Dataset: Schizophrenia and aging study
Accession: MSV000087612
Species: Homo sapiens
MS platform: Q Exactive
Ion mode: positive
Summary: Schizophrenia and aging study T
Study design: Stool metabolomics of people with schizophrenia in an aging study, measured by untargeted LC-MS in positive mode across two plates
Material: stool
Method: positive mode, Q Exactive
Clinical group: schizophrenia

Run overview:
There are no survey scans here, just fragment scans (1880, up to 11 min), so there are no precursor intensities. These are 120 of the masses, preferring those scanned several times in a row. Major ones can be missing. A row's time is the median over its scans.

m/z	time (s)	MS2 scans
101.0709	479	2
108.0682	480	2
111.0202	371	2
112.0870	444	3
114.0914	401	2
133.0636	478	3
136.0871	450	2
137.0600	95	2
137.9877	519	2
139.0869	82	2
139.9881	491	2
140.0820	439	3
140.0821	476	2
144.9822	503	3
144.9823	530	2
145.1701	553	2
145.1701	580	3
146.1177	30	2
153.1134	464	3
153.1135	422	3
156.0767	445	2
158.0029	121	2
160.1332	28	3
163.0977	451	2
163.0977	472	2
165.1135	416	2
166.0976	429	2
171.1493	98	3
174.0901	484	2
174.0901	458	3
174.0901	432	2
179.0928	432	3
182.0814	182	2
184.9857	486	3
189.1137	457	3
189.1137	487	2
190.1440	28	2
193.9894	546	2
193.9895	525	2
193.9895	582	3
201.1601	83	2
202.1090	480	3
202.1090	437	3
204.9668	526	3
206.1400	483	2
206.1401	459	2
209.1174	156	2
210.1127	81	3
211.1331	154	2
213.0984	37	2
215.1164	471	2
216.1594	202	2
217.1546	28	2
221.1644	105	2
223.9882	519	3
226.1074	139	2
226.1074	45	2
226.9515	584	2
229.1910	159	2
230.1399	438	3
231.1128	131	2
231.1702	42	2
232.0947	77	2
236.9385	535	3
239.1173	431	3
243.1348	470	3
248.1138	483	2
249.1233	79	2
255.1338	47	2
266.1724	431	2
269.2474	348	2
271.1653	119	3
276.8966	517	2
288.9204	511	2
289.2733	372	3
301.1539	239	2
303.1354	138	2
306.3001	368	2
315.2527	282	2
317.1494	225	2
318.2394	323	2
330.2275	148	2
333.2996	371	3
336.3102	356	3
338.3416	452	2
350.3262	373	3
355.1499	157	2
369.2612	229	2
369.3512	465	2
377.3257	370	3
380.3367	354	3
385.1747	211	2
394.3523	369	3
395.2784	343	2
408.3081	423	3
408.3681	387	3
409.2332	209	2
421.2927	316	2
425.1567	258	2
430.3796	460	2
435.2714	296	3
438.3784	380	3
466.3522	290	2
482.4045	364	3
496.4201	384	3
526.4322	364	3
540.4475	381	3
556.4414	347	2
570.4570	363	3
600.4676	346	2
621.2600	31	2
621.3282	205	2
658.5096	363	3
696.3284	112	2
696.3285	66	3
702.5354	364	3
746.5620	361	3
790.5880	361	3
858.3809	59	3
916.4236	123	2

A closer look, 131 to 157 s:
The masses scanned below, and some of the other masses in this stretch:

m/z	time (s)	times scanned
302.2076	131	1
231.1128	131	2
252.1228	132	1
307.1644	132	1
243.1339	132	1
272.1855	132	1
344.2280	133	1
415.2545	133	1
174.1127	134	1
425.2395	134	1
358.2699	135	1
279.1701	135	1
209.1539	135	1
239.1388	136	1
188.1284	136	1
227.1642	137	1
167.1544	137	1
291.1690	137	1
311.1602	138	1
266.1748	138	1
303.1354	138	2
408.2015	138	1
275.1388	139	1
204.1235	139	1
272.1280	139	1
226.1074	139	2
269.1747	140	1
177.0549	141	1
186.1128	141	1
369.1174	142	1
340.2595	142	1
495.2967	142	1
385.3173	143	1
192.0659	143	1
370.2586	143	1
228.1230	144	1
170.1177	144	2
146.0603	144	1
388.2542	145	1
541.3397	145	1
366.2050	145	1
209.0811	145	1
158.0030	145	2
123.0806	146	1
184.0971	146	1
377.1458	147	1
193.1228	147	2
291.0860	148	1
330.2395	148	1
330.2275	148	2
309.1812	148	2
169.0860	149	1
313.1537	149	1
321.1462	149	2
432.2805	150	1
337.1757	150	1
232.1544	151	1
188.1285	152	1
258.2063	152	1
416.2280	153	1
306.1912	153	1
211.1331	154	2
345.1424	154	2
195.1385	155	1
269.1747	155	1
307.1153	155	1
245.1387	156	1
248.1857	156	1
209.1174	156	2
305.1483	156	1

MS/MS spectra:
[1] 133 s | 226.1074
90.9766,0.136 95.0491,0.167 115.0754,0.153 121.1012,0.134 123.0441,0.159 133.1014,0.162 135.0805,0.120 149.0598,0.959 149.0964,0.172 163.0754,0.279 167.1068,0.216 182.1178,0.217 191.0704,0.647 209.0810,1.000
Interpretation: Tentative composition C11H16NO4+. Another ion of the same compound would help confirm this. Estimated probability 0.85.
Annotated peaks:
  209.0810: C11H13O4+
  191.0704: C11H11O3+
  182.1178: C10H16NO2+
  167.1068: C10H15O2+
  163.0754: C10H11O2+
  149.0964: C10H13O+
  149.0598: C9H9O2+
  135.0805: C9H11O+
  133.1014: C10H13+
  123.0441: C7H7O2+
  121.1012: C9H13+
  115.0754: C6H11O2+
  95.0491: C6H7O+

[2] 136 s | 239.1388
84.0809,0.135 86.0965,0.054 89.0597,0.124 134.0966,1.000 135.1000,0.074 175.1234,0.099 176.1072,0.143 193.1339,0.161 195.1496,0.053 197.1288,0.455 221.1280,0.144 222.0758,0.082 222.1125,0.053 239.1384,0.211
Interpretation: Ion C12H19N2O3+, likely [M+H]+ of C12H18N2O3; structure open. Estimated probability 0.95.
Candidates for C12H18N2O3 [M+H]+, with the chance of each:
  CC(=O)NC(CCCCn1cccc1)C(=O)O (in silico) (13%)
  CC(=O)c1cccn1CCCCC(N)C(=O)O (in silico) (6%)
  not listed (81%)
Annotated peaks:
  239.1384: C12H19N2O3+ (precursor)
  222.1125: C12H16NO3+
  221.1280: C12H17N2O2+
  197.1288: C10H17N2O2+
  195.1496: C11H19N2O+
  193.1339: C11H17N2O+
  176.1072: C11H14NO+
  175.1234: C11H15N2+
  134.0966: C9H12N+
  86.0965: C5H12N+
  84.0809: C5H10N+

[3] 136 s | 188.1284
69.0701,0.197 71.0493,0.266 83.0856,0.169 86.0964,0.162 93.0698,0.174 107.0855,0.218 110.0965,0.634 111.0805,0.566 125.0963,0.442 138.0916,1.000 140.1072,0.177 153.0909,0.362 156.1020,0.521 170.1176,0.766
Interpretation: Composition C9H18NO3+; not identified further. Estimated probability 0.96.
Annotated peaks:
  170.1176: C9H16NO2+
  156.1020: C8H14NO2+
  153.0909: C9H13O2+
  140.1072: C8H14NO+
  138.0916: C8H12NO+
  125.0963: C8H13O+
  111.0805: C7H11O+
  110.0965: C7H12N+
  107.0855: C8H11+
  93.0698: C7H9+
  86.0964: C5H12N+
  83.0856: C6H11+
  71.0493: C4H7O+
  69.0701: C5H9+

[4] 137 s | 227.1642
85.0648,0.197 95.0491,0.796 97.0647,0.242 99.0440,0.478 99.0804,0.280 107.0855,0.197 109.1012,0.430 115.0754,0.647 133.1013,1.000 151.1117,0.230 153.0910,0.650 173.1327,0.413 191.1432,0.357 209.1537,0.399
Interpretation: Ion C13H23O3+, likely [M+H]+ of C13H22O3; structure open. Estimated probability 0.89.
Annotated peaks:
  209.1537: C13H21O2+
  191.1432: C13H19O+
  173.1327: C13H17+
  153.0910: C9H13O2+
  151.1117: C10H15O+
  133.1013: C10H13+
  115.0754: C6H11O2+
  109.1012: C8H13+
  107.0855: C8H11+
  99.0804: C6H11O+
  99.0440: C5H7O2+
  97.0647: C6H9O+
  95.0491: C6H7O+
  85.0648: C5H9O+

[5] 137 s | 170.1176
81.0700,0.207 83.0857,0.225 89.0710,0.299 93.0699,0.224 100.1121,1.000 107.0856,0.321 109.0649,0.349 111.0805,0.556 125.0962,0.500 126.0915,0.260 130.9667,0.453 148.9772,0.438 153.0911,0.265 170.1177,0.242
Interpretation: Composition C9H16NO2+; not identified further. Estimated probability 1.00.
Annotated peaks:
  170.1177: C9H16NO2+ (precursor)
  153.0911: C9H13O2+
  126.0915: C7H12NO+
  125.0962: C8H13O+
  111.0805: C7H11O+
  109.0649: C7H9O+
  107.0856: C8H11+
  100.1121: C6H14N+
  93.0699: C7H9+
  83.0857: C6H11+
  81.0700: C6H9+

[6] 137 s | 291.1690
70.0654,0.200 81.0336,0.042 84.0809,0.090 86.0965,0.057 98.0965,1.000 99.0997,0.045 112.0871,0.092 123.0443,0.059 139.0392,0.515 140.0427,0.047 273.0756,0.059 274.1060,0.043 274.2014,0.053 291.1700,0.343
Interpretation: Composition C16H23N2O3+; not identified further. Estimated probability 0.99.
Annotated peaks:
  291.1700: C16H23N2O3+ (precursor)
  139.0392: C7H7O3+
  123.0443: C7H7O2+
  98.0965: C6H12N+
  86.0965: C5H12N+
  84.0809: C5H10N+
  81.0336: C5H5O+
  70.0654: C4H8N+

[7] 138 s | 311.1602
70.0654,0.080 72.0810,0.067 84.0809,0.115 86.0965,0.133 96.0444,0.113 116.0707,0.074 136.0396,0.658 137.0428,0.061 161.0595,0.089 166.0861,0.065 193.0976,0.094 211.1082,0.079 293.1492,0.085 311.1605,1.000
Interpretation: Tentative composition C15H23N2O5+. Estimated probability 0.57.
Annotated peaks:
  311.1605: C15H23N2O5+ (precursor)
  293.1492: C15H21N2O4+
  211.1082: C10H15N2O3+
  193.0976: C10H13N2O2+
  166.0861: C9H12NO2+
  161.0595: C10H9O2+
  136.0396: C7H6NO2+
  116.0707: C5H10NO2+
  96.0444: C5H6NO+
  86.0965: C5H12N+
  84.0809: C5H10N+
  72.0810: C4H10N+
  70.0654: C4H8N+

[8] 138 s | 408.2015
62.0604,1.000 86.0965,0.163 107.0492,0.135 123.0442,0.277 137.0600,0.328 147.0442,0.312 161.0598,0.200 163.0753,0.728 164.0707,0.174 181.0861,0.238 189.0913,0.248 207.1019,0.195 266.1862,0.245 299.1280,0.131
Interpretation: Ion C21H30NO7+, likely [M+H]+ of C21H29NO7; structure open. Estimated probability 0.84.
Annotated peaks:
  299.1280: C18H19O4+
  207.1019: C12H15O3+
  189.0913: C12H13O2+
  181.0861: C10H13O3+
  164.0707: C9H10NO2+
  163.0753: C10H11O2+
  161.0598: C10H9O2+
  147.0442: C9H7O2+
  137.0600: C8H9O2+
  123.0442: C7H7O2+
  107.0492: C7H7O+
  86.0965: C5H12N+
  62.0604: C2H8NO+

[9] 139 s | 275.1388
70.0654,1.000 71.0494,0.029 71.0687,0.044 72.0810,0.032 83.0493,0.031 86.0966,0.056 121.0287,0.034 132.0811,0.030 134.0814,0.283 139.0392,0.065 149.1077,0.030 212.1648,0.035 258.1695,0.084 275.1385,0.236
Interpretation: Ion C15H19N2O3+, likely [M+H]+ of C15H18N2O3; structure open. Estimated probability 0.92.
Candidates for C15H18N2O3 [M+H]+, with the chance of each:
  O=C(O)C1Cc2ccccc2CN1C(=O)C1CCCN1 (32%)
  O=C(NC1(C(=O)O)Cc2ccccc2C1)C1CCCN1 (in silico) (5%)
  O=C(O)C1c2ccccc2CCN1C(=O)C1CCCN1 (4%)
  not listed (59%)
Annotated peaks:
  275.1385: C15H19N2O3+ (precursor)
  139.0392: C7H7O3+
  134.0814: C5H12NO3+
  86.0966: C5H12N+
  70.0654: C4H8N+

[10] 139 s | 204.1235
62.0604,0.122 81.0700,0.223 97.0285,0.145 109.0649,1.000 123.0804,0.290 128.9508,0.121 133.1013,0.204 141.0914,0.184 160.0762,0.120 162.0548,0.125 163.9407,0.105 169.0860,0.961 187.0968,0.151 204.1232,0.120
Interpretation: Ion C9H18NO4+, likely [M+NH4]+ of C9H14O4; structure open. Estimated probability 0.91.
Candidates for C9H14O4 [M+NH4]+, with the chance of each:
  3-(2,2-dimethyl-5-oxooxolan-3-yl)propanoic acid, CC1(C)OC(=O)CC1CCC(=O)O (6%)
  3-hydroxy-5,5-dimethyl-3-(2-oxopropyl)oxolan-2-one, CC(=O)CC1(O)CC(C)(C)OC1=O (4%)
  not listed (90%)
Annotated peaks:
  204.1232: C9H18NO4+ (precursor)
  187.0968: C9H15O4+
  169.0860: C9H13O3+
  141.0914: C8H13O2+
  123.0804: C8H11O+
  109.0649: C7H9O+
  97.0285: C5H5O2+
  81.0700: C6H9+

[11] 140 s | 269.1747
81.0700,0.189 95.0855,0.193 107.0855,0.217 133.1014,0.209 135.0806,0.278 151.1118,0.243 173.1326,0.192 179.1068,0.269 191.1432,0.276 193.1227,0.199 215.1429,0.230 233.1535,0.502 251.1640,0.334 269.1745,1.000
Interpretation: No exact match. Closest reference: Verrucarol, CC1=CC2OC3CC(O)C(C)(C2(CO)CC1)C31CO1 ([M+H]+ 267.1591), shifted by +2.0157 (+H2). Likely C15H24O4, observed as [M+H]+. The link is tentative.
Annotated peaks:
  269.1745: C15H25O4+ (precursor)
  251.1640: C15H23O3+
  233.1535: C15H21O2+
  215.1429: C15H19O+
  191.1432: C13H19O+
  173.1326: C13H17+
  135.0806: C9H11O+
  133.1014: C10H13+
  107.0855: C8H11+
  95.0855: C7H11+
  81.0700: C6H9+

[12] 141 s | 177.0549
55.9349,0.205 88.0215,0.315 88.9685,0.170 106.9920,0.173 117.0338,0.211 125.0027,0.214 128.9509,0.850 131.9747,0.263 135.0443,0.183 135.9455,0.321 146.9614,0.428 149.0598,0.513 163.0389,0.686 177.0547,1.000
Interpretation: [M+H-H2O]+ of C10H10O4; best candidate, uncertain: IsoFerulic acid, COc1ccc(C=CC(=O)O)cc1O.

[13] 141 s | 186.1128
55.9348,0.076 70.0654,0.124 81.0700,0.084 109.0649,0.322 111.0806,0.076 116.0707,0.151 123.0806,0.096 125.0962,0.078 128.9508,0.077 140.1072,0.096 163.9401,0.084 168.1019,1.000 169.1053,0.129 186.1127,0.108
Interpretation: Ion C9H16NO3+, likely [M+H]+ of C9H15NO3; structure open. Estimated probability 0.77.
Candidates for C9H15NO3 [M+H]+, with the chance of each:
  2-[1-(2-amino-2-oxoethyl)cyclopentyl]acetic acid, NC(=O)CC1(CC(=O)O)CCCC1 (10%)
  not listed (90%)
Annotated peaks:
  186.1127: C9H16NO3+ (precursor)
  168.1019: C9H14NO2+
  140.1072: C8H14NO+
  125.0962: C8H13O+
  123.0806: C8H11O+
  116.0707: C5H10NO2+
  111.0806: C7H11O+
  109.0649: C7H9O+
  81.0700: C6H9+
  70.0654: C4H8N+

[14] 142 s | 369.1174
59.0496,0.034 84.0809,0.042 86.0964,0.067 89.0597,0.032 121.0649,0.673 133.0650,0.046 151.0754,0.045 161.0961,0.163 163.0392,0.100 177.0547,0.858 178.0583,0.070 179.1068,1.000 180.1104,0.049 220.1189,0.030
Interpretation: Ion C17H21O9+, likely [M+H]+ of C17H20O9; structure open. Estimated probability 0.83.
Annotated peaks:
  179.1068: C11H15O2+
  177.0547: C10H9O3+
  163.0392: C9H7O3+
  161.0961: C11H13O+
  151.0754: C9H11O2+
  133.0650: C9H9O+
  121.0649: C8H9O+

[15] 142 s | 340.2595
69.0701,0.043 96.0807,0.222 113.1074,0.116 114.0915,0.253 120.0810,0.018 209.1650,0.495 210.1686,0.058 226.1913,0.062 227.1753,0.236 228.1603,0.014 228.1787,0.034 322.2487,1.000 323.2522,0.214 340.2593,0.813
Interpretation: Composition C18H34N3O3+; not identified further. Estimated probability 0.99.
Annotated peaks:
  340.2593: C18H34N3O3+ (precursor)
  322.2487: C18H32N3O2+
  227.1753: C12H23N2O2+
  226.1913: C12H24N3O+
  209.1650: C12H21N2O+
  114.0915: C6H12NO+
  113.1074: C6H13N2+
  96.0807: C6H10N+
  69.0701: C5H9+

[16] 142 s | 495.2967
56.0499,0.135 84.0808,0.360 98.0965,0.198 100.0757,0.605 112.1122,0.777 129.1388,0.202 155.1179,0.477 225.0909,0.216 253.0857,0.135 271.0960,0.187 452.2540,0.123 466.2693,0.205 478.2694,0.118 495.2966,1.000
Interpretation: Ion C28H39N4O4+, likely [M+H]+ of C28H38N4O4; structure open. Estimated probability 0.95.
Candidates for C28H38N4O4 [M+H]+, with the chance of each:
  O=C1CC2NCCCNCCCCN(CCCN1)C(=O)CCc1ccc(O)c(c1)Oc1ccc2cc1 (in silico) (17%)
  O=C1CC2NCCCNCCCCN(CCCN1)C(=O)C(Cc1ccc(O)cc1)c1cc2ccc1O (in silico) (3%)
  not listed (80%)
Annotated peaks:
  495.2966: C28H39N4O4+ (precursor)
  478.2694: C28H36N3O4+
  466.2693: C27H36N3O4+
  452.2540: C26H34N3O4+
  271.0960: C16H15O4+
  253.0857: C16H13O3+
  225.0909: C15H13O2+
  155.1179: C8H15N2O+
  129.1388: C7H17N2+
  112.1122: C7H14N+
  100.0757: C5H10NO+
  98.0965: C6H12N+
  84.0808: C5H10N+
  56.0499: C3H6N+

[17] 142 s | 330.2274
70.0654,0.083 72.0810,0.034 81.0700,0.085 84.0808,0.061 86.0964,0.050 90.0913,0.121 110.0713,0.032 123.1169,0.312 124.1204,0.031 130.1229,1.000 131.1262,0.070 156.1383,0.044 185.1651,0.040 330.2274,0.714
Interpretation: Ion C17H32NO5+, likely [M+H]+ of C17H31NO5; structure open. Estimated probability 0.97.
Annotated peaks:
  330.2274: C17H32NO5+ (precursor)
  156.1383: C9H18NO+
  130.1229: C7H16NO+
  123.1169: C9H15+
  90.0913: C4H12NO+
  86.0964: C5H12N+
  84.0808: C5H10N+
  81.0700: C6H9+
  70.0654: C4H8N+

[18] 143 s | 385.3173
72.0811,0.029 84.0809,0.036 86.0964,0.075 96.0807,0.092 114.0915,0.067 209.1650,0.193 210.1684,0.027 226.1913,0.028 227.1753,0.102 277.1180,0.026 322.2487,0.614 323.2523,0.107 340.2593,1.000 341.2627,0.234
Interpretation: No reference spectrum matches. Ranked ion formulas (unconfirmed): C20H41N4O3+, score 0.33. Neutral losses: C2H7N to 340.2593. Fragments with one fitting formula: 114.0915 C6H12NO+, 96.0807 C6H10N+, 86.0964 C5H12N+.

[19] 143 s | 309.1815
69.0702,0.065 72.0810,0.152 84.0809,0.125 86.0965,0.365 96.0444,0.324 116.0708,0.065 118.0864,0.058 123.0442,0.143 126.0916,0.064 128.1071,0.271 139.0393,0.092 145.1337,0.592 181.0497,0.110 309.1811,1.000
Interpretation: Ion C16H25N2O4+, likely [M+H]+ of C16H24N2O4; structure open. Estimated probability 0.94. Class: Phenols.
Candidates for C16H24N2O4 [M+H]+, with the chance of each:
  CC(=O)NCCCCCNC(=O)CCc1ccc(O)c(O)c1 (in silico) (20%)
  not listed (80%)
Annotated peaks:
  309.1811: C16H25N2O4+ (precursor)
  181.0497: C9H9O4+
  145.1337: C7H17N2O+
  139.0393: C7H7O3+
  128.1071: C7H14NO+
  126.0916: C7H12NO+
  123.0442: C7H7O2+
  118.0864: C5H12NO2+
  116.0708: C5H10NO2+
  96.0444: C5H6NO+
  86.0965: C5H12N+
  84.0809: C5H10N+
  72.0810: C4H10N+
  69.0702: C5H9+

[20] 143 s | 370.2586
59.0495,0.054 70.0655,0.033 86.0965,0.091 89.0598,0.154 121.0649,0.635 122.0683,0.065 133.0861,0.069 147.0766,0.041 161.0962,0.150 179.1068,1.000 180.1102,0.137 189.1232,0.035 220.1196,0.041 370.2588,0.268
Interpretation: Tentative composition C20H36NO5+. Estimated probability 0.62.
Annotated peaks:
  370.2588: C20H36NO5+ (precursor)
  179.1068: C11H15O2+
  161.0962: C11H13O+
  121.0649: C8H9O+
  86.0965: C5H12N+
  59.0495: C3H7O+

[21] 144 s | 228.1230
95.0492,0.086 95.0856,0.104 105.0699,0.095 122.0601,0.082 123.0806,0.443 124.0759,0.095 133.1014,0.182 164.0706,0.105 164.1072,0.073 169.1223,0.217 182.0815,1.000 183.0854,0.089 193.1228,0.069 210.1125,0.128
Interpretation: Composition C11H18NO4+; not identified further. Estimated probability 1.00.
Annotated peaks:
  210.1125: C11H16NO3+
  182.0815: C9H12NO3+
  169.1223: C10H17O2+
  164.1072: C10H14NO+
  164.0706: C9H10NO2+
  133.1014: C10H13+
  124.0759: C7H10NO+
  123.0806: C8H11O+
  122.0601: C7H8NO+
  105.0699: C8H9+
  95.0856: C7H11+
  95.0492: C6H7O+

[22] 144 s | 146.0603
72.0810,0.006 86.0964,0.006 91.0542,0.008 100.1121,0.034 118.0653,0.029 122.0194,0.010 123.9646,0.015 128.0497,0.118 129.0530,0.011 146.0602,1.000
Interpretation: Composition C9H8NO+; not identified further. Estimated probability 0.98.
Annotated peaks:
  146.0602: C9H8NO+ (precursor)
  128.0497: C9H6N+
  118.0653: C8H8N+
  91.0542: C7H7+

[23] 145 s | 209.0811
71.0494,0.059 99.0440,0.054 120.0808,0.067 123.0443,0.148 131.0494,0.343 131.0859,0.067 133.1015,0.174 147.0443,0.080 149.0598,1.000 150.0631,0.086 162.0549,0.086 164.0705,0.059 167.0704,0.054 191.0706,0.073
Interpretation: Composition C11H13O4+; not identified further. Estimated probability 1.00.
Annotated peaks:
  191.0706: C11H11O3+
  167.0704: C9H11O3+
  149.0598: C9H9O2+
  147.0443: C9H7O2+
  131.0859: C10H11+
  131.0494: C9H7O+
  123.0443: C7H7O2+
  99.0440: C5H7O2+
  71.0494: C4H7O+

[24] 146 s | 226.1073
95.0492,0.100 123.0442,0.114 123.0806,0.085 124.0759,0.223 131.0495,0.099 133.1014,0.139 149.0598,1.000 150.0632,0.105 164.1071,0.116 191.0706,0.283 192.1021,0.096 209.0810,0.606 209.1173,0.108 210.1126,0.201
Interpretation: Composition C11H16NO4+; not identified further. Estimated probability 1.00.
Annotated peaks:
  209.0810: C11H13O4+
  191.0706: C11H11O3+
  164.1071: C10H14NO+
  149.0598: C9H9O2+
  133.1014: C10H13+
  131.0495: C9H7O+
  123.0806: C8H11O+
  123.0442: C7H7O2+
  95.0492: C6H7O+

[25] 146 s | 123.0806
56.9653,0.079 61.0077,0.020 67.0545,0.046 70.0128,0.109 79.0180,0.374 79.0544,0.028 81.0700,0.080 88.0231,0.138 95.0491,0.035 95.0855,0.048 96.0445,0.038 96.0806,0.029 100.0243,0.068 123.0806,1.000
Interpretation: Ion C8H11O+, likely [M+H]+ of C8H10O; structure open. Estimated probability 0.97.
Annotated peaks:
  123.0806: C8H11O+ (precursor)
  95.0855: C7H11+
  95.0491: C6H7O+
  81.0700: C6H9+
  79.0544: C6H7+
  79.0180: C5H3O+
  67.0545: C5H7+

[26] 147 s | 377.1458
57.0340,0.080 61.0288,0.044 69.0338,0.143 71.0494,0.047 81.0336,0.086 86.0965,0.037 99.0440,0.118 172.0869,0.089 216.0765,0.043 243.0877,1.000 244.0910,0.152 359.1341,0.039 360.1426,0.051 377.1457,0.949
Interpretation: Formula C17H20N4O6, ion [M+H]+. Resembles Riboflavin (Cc1cc2nc3c(=O)[nH]c(=O)nc-3n(CC(O)C(O)C(O)CO)c2cc1C) but not peak for peak; possibly an isomer.
Annotated peaks:
  377.1457: C17H21N4O6+ (precursor)
  359.1341: C17H19N4O5+
  243.0877: C12H11N4O2+
  216.0765: C11H10N3O2+
  172.0869: C10H10N3+
  99.0440: C5H7O2+
  81.0336: C5H5O+
  71.0494: C4H7O+
  69.0338: C4H5O+
  61.0288: C2H5O2+
  57.0340: C3H5O+

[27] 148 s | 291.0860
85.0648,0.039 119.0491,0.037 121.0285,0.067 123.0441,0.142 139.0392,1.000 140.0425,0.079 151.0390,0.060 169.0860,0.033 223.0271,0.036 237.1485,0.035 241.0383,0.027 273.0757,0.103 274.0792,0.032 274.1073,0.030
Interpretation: Composition C15H15O6+; not identified further. Estimated probability 1.00.
Annotated peaks:
  273.0757: C15H13O5+
  151.0390: C8H7O3+
  139.0392: C7H7O3+
  123.0441: C7H7O2+
  121.0285: C7H5O2+

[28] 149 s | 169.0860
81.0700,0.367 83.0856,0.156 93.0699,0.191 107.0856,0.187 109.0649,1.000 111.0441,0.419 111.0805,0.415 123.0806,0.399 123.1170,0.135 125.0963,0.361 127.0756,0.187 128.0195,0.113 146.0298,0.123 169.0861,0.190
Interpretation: Ion C9H13O3+, likely [M+H]+ of C9H12O3; structure open. Estimated probability 0.76.
Candidates for C9H12O3 [M+H]+, with the chance of each:
  3-methyl-2-(3-oxobutyl)-2H-furan-5-one, CC(=O)CCC1OC(=O)C=C1C (13%)
  3,5-dimethyl-5-(2-oxopropyl)furan-2-one, CC(=O)CC1(C)C=C(C)C(=O)O1 (5%)
  CC(=O)CCC1=C(C)COC1=O (in silico) (4%)
  not listed (78%)
Annotated peaks:
  169.0861: C9H13O3+ (precursor)
  127.0756: C7H11O2+
  125.0963: C8H13O+
  123.0806: C8H11O+
  111.0805: C7H11O+
  111.0441: C6H7O2+
  109.0649: C7H9O+
  107.0856: C8H11+
  93.0699: C7H9+
  83.0856: C6H11+
  81.0700: C6H9+

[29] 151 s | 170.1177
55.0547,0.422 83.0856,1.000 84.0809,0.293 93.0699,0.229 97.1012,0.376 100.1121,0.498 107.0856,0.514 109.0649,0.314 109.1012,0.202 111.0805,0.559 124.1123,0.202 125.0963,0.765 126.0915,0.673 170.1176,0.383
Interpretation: Composition C9H16NO2+; not identified further. May be an in-source fragment. Estimated probability 1.00.
Annotated peaks:
  170.1176: C9H16NO2+ (precursor)
  126.0915: C7H12NO+
  125.0963: C8H13O+
  124.1123: C8H14N+
  111.0805: C7H11O+
  109.1012: C8H13+
  109.0649: C7H9O+
  107.0856: C8H11+
  100.1121: C6H14N+
  97.1012: C7H13+
  93.0699: C7H9+
  84.0809: C5H10N+
  83.0856: C6H11+
  55.0547: C4H7+

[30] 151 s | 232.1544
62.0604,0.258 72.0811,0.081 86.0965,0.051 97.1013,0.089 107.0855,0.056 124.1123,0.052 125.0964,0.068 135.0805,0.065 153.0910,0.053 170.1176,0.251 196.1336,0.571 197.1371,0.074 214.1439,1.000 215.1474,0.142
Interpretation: Composition C11H22NO4+; not identified further. Estimated probability 1.00.
Annotated peaks:
  214.1439: C11H20NO3+
  196.1336: C11H18NO2+
  170.1176: C9H16NO2+
  153.0910: C9H13O2+
  135.0805: C9H11O+
  125.0964: C8H13O+
  124.1123: C8H14N+
  107.0855: C8H11+
  97.1013: C7H13+
  86.0965: C5H12N+
  72.0811: C4H10N+
  62.0604: C2H8NO+

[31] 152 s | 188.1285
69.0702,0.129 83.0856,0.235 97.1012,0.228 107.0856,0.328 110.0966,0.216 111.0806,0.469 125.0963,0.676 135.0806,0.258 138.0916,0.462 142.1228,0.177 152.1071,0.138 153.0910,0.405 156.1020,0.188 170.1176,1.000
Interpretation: Composition C9H18NO3+; not identified further. Estimated probability 0.96.
Annotated peaks:
  170.1176: C9H16NO2+
  156.1020: C8H14NO2+
  153.0910: C9H13O2+
  152.1071: C9H14NO+
  142.1228: C8H16NO+
  138.0916: C8H12NO+
  135.0806: C9H11O+
  125.0963: C8H13O+
  111.0806: C7H11O+
  110.0966: C7H12N+
  107.0856: C8H11+
  97.1012: C7H13+
  83.0856: C6H11+
  69.0702: C5H9+

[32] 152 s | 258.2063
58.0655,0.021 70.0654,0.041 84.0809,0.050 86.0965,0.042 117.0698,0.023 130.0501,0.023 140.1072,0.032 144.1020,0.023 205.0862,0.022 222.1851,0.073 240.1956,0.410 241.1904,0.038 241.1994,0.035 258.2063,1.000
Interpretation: Ion C14H28NO3+, likely [M+H]+ of C14H27NO3; structure open. Estimated probability 0.80.
Candidates for C14H27NO3 [M+H]+, with the chance of each:
  CC1NC(CCCCCCCC(=O)O)CCC1O (14%)
  not listed (86%)
Annotated peaks:
  258.2063: C14H28NO3+ (precursor)
  240.1956: C14H26NO2+
  222.1851: C14H24NO+
  144.1020: C7H14NO2+
  140.1072: C8H14NO+
  130.0501: C5H8NO3+
  117.0698: C9H9+
  86.0965: C5H12N+
  84.0809: C5H10N+
  70.0654: C4H8N+
  58.0655: C3H8N+

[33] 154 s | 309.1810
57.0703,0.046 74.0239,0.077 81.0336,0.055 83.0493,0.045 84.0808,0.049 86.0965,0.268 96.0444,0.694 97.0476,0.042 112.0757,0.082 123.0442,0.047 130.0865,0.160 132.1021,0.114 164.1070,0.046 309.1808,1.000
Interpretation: Tentative composition C16H25N2O4+. Estimated probability 0.71.
Annotated peaks:
  309.1808: C16H25N2O4+ (precursor)
  164.1070: C10H14NO+
  132.1021: C6H14NO2+
  130.0865: C6H12NO2+
  123.0442: C7H7O2+
  112.0757: C6H10NO+
  96.0444: C5H6NO+
  86.0965: C5H12N+
  84.0808: C5H10N+
  83.0493: C5H7O+
  81.0336: C5H5O+
  74.0239: C2H4NO2+
  57.0703: C4H9+

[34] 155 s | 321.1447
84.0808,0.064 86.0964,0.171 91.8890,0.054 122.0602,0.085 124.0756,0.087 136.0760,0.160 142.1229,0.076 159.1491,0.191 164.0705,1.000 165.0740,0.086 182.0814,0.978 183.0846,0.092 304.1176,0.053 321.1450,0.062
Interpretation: Tentative composition C16H21N2O5+. Another ion of the same compound would help confirm this. Estimated probability 0.56.
Annotated peaks:
  321.1450: C16H21N2O5+ (precursor)
  304.1176: C16H18NO5+
  182.0814: C9H12NO3+
  164.0705: C9H10NO2+
  142.1229: C8H16NO+
  136.0760: C8H10NO+
  124.0756: C7H10NO+
  122.0602: C7H8NO+
  86.0964: C5H12N+
  84.0808: C5H10N+

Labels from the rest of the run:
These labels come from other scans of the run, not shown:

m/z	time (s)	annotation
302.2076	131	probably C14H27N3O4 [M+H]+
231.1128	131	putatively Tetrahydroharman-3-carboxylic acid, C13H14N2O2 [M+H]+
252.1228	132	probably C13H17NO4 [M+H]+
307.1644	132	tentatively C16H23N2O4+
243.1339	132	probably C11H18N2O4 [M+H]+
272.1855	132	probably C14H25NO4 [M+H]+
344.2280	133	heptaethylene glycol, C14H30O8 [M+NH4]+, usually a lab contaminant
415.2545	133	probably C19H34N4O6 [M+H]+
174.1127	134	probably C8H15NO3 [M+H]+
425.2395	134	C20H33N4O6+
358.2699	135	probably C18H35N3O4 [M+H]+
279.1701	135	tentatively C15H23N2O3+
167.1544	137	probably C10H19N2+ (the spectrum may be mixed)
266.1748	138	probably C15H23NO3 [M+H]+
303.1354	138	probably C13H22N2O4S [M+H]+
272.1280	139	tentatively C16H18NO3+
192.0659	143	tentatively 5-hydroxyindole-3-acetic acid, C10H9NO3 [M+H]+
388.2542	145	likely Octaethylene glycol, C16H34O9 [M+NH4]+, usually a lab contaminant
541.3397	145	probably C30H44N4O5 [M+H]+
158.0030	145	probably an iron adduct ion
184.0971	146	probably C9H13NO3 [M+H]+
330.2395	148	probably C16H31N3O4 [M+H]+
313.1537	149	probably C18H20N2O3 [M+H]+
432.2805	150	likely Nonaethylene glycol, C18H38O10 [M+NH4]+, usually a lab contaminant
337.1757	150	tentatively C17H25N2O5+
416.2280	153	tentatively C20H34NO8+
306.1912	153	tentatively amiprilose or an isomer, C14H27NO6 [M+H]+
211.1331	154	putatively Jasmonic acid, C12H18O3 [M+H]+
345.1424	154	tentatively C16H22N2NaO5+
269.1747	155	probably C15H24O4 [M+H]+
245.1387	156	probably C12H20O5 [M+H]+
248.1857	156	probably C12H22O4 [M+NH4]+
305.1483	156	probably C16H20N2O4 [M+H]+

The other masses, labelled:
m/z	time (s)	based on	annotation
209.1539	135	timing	probably [M+H-H2O]+ of the molecule that gives 227.1642 (C13H22O3)
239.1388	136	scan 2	probably C12H18N2O3 [M+H]+
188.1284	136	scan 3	C9H18NO3+
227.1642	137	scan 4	probably C13H22O3 [M+H]+
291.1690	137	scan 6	C16H23N2O3+
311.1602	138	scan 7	tentatively C15H23N2O5+
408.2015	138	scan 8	probably C21H29NO7 [M+H]+
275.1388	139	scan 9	probably C15H18N2O3 [M+H]+
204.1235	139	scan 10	probably C9H14O4 [M+NH4]+
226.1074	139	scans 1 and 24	tentatively C11H16NO4+
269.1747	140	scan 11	probably C15H24O4 [M+H]+
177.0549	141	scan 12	tentatively IsoFerulic acid, C10H10O4 [M+H-H2O]+
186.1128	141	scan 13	probably C9H15NO3 [M+H]+
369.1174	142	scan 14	probably C17H20O9 [M+H]+
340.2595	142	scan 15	C18H34N3O3+
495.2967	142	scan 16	probably C28H38N4O4 [M+H]+
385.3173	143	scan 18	unknown
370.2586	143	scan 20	tentatively C20H36NO5+
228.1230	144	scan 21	C11H18NO4+
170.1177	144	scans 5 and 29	C9H16NO2+
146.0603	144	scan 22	C9H8NO+
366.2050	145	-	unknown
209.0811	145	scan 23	C11H13O4+
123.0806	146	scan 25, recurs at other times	probably C8H10O [M+H]+ (perhaps background, or a peak's tail)
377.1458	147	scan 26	tentatively Riboflavin or an isomer, C17H20N4O6 [M+H]+
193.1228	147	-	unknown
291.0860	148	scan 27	C15H15O6+
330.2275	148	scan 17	probably C17H31NO5 [M+H]+
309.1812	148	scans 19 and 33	probably C16H24N2O4 [M+H]+
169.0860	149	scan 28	probably C9H12O3 [M+H]+
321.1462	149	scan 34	tentatively C16H21N2O5+
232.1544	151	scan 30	C11H22NO4+
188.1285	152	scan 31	C9H18NO3+
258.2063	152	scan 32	probably C14H27NO3 [M+H]+
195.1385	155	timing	probably [M+H-2H2O]+ of the molecule that gives 248.1857 (C12H22O4)
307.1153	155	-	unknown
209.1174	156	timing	probably [M+H-2H2O]+ of the molecule that gives 245.1387 (C12H20O5)

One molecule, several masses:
- At 137 s, 2 masses probably come from one molecule, C13H22O3: 227.1642 [M+H]+ and 209.1539 [M+H-H2O]+.
- At 156 s, 2 masses probably come from one molecule, C12H20O5: 245.1387 [M+H]+ and 209.1174 [M+H-2H2O]+.
- At 156 s, 2 masses probably come from one molecule, C12H22O4: 248.1857 [M+NH4]+ and 195.1385 [M+H-2H2O]+.